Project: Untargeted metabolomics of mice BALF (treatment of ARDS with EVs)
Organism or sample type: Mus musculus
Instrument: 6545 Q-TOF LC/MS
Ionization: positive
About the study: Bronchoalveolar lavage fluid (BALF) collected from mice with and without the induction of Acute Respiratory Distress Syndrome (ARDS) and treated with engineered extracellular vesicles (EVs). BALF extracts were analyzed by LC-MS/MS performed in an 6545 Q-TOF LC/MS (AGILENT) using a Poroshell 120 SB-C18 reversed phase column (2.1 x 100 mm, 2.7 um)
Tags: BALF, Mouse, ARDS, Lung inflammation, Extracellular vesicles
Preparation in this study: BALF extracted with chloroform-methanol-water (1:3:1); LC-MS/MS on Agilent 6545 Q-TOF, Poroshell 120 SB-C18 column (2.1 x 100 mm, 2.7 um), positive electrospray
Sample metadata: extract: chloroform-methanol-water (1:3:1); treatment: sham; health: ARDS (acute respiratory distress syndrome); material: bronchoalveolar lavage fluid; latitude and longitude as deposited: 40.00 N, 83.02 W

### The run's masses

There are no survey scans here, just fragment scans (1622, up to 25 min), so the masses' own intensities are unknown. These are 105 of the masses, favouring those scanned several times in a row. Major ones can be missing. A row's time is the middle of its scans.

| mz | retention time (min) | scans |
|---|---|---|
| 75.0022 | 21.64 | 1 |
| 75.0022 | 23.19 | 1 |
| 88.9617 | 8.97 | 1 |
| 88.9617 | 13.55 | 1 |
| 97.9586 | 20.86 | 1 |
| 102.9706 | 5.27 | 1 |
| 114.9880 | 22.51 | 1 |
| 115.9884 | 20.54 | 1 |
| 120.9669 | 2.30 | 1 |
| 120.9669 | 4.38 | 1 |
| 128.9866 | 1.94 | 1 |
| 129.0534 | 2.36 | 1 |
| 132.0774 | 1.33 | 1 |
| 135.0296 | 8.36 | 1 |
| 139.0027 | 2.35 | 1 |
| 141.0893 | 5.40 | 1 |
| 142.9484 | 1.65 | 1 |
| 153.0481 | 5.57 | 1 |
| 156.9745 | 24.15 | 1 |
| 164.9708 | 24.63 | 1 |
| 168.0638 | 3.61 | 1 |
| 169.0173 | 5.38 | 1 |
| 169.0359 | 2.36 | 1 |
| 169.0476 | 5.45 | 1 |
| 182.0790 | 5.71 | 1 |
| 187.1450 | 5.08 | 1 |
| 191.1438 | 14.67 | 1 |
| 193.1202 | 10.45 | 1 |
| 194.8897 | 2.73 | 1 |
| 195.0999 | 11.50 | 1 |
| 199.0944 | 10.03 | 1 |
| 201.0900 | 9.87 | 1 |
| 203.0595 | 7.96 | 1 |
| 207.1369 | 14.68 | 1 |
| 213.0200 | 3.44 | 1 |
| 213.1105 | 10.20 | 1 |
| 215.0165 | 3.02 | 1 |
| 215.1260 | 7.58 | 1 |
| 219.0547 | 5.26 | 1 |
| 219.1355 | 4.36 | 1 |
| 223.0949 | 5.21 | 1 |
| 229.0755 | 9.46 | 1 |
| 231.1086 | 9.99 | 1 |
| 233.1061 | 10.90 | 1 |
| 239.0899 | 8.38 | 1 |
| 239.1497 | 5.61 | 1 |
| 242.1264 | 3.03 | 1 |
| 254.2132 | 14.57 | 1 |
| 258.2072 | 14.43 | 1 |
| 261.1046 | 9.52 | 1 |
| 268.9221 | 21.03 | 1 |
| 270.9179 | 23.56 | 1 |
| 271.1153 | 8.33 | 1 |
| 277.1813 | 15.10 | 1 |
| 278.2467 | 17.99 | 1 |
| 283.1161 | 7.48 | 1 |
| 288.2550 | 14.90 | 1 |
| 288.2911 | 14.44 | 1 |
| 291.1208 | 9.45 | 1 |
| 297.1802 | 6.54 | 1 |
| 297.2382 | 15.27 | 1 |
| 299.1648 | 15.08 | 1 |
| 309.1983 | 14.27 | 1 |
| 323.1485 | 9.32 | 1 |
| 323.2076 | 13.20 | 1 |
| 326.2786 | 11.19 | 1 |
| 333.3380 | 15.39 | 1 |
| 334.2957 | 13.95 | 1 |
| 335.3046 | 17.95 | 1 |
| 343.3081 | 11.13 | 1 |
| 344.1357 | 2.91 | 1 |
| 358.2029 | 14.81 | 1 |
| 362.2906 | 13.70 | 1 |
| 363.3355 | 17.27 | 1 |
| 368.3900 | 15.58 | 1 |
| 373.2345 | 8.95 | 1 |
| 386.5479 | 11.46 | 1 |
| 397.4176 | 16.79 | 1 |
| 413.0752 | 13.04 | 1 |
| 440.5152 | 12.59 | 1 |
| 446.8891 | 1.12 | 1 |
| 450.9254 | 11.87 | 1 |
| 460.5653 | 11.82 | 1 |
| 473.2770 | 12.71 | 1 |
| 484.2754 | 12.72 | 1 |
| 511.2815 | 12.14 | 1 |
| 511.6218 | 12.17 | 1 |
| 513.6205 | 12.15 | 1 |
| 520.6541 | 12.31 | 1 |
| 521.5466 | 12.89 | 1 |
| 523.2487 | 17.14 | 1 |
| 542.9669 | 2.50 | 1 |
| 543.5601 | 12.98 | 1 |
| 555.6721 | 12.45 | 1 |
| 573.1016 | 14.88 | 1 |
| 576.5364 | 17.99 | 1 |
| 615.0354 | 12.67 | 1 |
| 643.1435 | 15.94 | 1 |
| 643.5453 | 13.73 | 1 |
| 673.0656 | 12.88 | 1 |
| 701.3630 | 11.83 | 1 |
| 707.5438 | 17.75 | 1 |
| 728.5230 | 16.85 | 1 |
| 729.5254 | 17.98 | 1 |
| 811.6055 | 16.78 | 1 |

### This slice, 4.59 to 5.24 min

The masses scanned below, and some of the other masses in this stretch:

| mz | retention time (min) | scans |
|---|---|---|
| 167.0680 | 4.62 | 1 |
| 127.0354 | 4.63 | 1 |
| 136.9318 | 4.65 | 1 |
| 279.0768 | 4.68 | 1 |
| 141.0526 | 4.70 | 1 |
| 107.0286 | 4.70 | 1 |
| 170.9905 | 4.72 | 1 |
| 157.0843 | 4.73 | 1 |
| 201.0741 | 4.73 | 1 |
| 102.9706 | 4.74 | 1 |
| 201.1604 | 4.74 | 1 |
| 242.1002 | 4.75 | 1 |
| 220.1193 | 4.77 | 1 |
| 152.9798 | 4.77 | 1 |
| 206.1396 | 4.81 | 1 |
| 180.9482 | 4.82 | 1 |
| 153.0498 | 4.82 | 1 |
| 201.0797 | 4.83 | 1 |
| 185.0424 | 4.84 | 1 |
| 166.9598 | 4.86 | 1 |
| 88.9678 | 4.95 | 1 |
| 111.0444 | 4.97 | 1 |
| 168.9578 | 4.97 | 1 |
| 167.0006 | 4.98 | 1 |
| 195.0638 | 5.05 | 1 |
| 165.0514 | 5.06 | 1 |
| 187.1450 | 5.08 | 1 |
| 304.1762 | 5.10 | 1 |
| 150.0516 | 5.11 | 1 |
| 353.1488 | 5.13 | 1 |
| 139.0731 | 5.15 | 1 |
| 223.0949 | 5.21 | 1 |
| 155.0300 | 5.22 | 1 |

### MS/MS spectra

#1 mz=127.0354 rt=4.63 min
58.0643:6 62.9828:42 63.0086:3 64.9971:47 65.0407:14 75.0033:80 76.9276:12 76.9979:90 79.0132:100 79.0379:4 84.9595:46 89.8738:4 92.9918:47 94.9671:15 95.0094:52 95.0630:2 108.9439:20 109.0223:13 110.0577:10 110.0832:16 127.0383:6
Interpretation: Likely magnesium adduct ion: MgC3H7N2O2+.

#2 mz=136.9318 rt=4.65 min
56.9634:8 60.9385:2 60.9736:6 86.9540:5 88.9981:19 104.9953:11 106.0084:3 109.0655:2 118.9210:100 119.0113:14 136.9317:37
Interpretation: Reads as inorganic or metal-containing ion.

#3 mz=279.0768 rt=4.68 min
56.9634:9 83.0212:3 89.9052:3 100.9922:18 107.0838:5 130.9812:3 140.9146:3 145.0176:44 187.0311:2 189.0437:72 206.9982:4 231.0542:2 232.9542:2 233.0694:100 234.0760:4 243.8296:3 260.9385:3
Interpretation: Reads as metal adduct ion.

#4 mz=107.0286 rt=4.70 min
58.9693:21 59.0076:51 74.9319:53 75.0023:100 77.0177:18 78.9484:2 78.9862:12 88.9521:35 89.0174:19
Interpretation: Precursor loses H2O to 89.0174, CH2O to 77.0177, CH4O to 75.0023. Formula: undetermined. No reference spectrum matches.

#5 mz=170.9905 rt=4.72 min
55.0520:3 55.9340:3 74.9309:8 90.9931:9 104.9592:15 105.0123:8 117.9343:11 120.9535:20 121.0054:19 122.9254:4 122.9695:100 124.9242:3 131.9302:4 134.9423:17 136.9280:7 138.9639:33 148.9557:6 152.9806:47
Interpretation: Reads as inorganic or metal-containing ion.

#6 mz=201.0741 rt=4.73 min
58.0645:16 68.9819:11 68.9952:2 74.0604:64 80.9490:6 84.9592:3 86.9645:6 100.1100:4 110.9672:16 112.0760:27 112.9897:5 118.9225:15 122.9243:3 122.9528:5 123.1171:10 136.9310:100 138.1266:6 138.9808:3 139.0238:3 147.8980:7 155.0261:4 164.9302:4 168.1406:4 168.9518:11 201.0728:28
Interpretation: Formula: undetermined. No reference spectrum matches.

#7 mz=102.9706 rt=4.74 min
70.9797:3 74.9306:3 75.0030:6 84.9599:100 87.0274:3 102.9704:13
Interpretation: Reads as inorganic or metal-containing ion.

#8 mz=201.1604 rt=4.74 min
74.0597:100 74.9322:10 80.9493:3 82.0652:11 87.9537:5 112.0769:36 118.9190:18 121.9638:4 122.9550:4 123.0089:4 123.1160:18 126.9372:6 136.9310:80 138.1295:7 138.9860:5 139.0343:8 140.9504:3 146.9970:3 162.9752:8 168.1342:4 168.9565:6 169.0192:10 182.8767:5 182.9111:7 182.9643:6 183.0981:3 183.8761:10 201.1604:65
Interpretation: Ion C10H21N2O2+, likely [M+H]+ of C10H20N2O2; structure open.
Candidates for C10H20N2O2 [M+H]+, with the chance of each: N-(1-hydroxy-2,2,6,6-tetramethylpiperidin-4-yl)formamide, CC1(C)CC(NC=O)CC(C)(C)N1O, p=0.52; 1-hydroxy-2,2,6,6-tetramethylpiperidine-4-carboxamide, CC1(C)CC(C(N)=O)CC(C)(C)N1O, p=0.06; 1-hydroxy-2,2,3,6,6-pentamethyl-4-nitrosopiperidine, CC1C(N=O)CC(C)(C)N(O)C1(C)C, p=0.04; none of these, p=0.38

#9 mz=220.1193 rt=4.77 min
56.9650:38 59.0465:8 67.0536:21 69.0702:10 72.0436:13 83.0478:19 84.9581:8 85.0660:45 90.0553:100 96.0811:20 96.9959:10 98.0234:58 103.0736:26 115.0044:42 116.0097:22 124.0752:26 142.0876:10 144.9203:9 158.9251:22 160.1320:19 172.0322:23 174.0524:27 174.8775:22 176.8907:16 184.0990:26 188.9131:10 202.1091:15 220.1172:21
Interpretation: Precursor loses H2O to 202.1091. [M+H]+ of C9H17NO5; best candidate, uncertain: pantothenic acid, CC(C)(CO)C(O)C(=O)NCCC(=O)O.
Candidates for C9H17NO5 [M+H]+, with the chance of each: pantothenic acid, CC(C)(CO)C(O)C(=O)NCCC(=O)O, p=0.58; COC(=O)CNC(=O)C(O)C(C)(C)CO, p=0.03; none of these, p=0.39

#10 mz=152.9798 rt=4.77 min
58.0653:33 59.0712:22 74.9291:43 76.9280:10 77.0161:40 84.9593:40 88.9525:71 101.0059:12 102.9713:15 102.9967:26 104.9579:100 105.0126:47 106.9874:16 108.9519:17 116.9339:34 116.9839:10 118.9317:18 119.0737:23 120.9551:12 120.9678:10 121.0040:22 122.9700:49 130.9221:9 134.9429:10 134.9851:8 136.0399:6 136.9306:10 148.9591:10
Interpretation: Reads as inorganic or metal-containing ion. A better scan would help confirm this.

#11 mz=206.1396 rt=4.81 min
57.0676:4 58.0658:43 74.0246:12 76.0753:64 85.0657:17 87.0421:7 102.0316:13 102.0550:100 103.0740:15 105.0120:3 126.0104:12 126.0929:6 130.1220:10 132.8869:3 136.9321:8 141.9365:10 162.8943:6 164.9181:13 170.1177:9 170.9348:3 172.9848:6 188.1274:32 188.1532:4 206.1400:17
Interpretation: [M+H]+ of C9H19NO4. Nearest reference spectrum Dexpanthenol, CC(C)(CO)C(O)C(=O)NCCCO; the fit is partial, so an isomer is as likely.

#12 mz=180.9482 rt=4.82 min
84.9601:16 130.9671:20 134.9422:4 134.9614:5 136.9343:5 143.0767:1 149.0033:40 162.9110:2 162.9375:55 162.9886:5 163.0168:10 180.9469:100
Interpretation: Reads as inorganic or metal-containing ion.

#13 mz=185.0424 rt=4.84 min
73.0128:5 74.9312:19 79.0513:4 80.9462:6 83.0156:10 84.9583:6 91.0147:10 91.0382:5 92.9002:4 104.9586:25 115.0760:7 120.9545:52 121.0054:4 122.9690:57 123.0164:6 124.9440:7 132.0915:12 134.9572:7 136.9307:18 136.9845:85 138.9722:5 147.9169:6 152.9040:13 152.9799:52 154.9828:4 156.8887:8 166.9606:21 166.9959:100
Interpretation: Best ion formula, uncertain: C6H10NaO5+. Much of the strong signal is not assigned to this ion.

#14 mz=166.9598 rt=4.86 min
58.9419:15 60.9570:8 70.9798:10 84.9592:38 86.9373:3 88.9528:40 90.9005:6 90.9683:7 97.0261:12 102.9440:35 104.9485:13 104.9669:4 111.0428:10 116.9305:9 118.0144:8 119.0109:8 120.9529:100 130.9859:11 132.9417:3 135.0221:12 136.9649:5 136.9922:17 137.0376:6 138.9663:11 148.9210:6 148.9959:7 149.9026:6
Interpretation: Reads as inorganic or metal-containing ion. A better scan would help confirm this.

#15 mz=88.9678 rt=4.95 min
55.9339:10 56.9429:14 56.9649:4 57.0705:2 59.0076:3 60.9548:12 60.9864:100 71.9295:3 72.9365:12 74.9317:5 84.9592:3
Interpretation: Reads as inorganic or metal-containing ion.

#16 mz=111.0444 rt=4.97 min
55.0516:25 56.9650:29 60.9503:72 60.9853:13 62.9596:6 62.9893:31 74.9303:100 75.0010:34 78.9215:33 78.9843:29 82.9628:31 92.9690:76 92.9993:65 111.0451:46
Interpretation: Best ion formula, uncertain: C6H7O2+. Much of the strong signal is not assigned to this ion.

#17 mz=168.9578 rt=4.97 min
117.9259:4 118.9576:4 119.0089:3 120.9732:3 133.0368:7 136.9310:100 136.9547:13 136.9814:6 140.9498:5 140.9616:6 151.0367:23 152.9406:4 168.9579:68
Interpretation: Reads as inorganic or metal-containing ion. A better scan would help confirm this.

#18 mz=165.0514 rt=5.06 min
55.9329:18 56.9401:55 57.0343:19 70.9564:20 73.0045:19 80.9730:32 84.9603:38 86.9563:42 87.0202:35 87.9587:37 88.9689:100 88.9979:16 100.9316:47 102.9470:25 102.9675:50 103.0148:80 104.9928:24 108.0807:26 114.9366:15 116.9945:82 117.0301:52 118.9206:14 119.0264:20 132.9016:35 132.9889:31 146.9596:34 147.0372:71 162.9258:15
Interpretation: Formula: undetermined. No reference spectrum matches.

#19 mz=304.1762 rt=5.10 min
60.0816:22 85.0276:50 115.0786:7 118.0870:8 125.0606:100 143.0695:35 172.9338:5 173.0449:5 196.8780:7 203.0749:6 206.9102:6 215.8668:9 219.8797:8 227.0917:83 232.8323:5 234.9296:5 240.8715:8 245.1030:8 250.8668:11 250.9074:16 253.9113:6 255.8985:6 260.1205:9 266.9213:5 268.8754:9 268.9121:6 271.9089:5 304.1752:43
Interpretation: [M+H]+ of CAR 7:1;O2, C14H25NO6 (rule-based lipid annotation).

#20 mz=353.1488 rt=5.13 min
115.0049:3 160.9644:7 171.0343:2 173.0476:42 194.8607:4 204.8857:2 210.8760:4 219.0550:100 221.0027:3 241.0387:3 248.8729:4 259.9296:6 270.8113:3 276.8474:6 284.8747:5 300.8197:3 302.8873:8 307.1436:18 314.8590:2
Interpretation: Precursor loses CH2O2 to 307.1436. Candidate ion formulas, none certain: C20H21N2O4+, score 0.19. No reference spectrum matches.

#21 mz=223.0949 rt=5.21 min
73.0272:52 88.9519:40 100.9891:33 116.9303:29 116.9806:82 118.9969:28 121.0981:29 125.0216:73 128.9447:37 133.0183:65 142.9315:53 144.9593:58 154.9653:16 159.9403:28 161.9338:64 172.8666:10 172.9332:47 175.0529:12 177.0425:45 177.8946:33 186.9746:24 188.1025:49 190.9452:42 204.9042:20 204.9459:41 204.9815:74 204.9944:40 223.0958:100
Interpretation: Best ion formula, uncertain: C10H16NaO4+. Much of the strong signal is not assigned to this ion.

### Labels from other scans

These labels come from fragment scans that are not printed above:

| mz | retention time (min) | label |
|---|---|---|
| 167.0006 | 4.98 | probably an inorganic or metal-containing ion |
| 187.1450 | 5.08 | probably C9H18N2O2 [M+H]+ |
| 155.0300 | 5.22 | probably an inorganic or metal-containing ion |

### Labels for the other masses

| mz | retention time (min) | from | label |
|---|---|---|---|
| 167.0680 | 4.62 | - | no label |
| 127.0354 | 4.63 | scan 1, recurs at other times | probably a magnesium adduct ion (perhaps background, or a peak's tail) |
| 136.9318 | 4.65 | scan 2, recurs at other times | probably an inorganic or metal-containing ion (perhaps background, or a peak's tail) |
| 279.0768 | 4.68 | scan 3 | probably a metal adduct ion |
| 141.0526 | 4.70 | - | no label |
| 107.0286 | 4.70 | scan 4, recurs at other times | no label (perhaps background, or a peak's tail) |
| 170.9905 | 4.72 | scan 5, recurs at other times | probably an inorganic or metal-containing ion (perhaps background, or a peak's tail) |
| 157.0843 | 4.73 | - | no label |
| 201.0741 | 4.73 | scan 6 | no label |
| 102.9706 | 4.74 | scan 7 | probably an inorganic or metal-containing ion |
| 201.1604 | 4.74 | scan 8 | probably C10H20N2O2 [M+H]+ |
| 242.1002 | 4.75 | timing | probably [M+Na]+ of the molecule that gives 220.1193 (tentatively pantothenic acid) |
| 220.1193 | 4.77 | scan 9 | tentatively pantothenic acid, C9H17NO5 [M+H]+ |
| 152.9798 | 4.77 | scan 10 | probably an inorganic or metal-containing ion |
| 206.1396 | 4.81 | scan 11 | tentatively Dexpanthenol or an isomer, C9H19NO4 [M+H]+ |
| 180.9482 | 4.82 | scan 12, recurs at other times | probably an inorganic or metal-containing ion (perhaps background, or a peak's tail) |
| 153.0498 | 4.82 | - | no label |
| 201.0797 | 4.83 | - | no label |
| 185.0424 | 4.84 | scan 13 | tentatively C6H10NaO5+ (the spectrum may be mixed) |
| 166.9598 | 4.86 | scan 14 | probably an inorganic or metal-containing ion |
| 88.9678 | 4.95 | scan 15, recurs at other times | probably an inorganic or metal-containing ion (perhaps background, or a peak's tail) |
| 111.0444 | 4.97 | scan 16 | tentatively C6H7O2+ (the spectrum may be mixed) |
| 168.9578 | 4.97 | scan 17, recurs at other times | probably an inorganic or metal-containing ion (perhaps background, or a peak's tail) |
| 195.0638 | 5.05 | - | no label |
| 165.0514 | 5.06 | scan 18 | no label |
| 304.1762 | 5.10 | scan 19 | CAR 7:1;O2, C14H25NO6 [M+H]+ |
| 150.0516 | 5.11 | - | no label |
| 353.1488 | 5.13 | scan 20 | no label |
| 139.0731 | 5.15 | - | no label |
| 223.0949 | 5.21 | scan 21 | tentatively C10H16NaO4+ (the spectrum may be mixed) |

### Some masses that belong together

- At 4.77 min, 2 masses probably come from one molecule, tentatively pantothenic acid (C9H17NO5): 220.1193 [M+H]+ and 242.1002 [M+Na]+.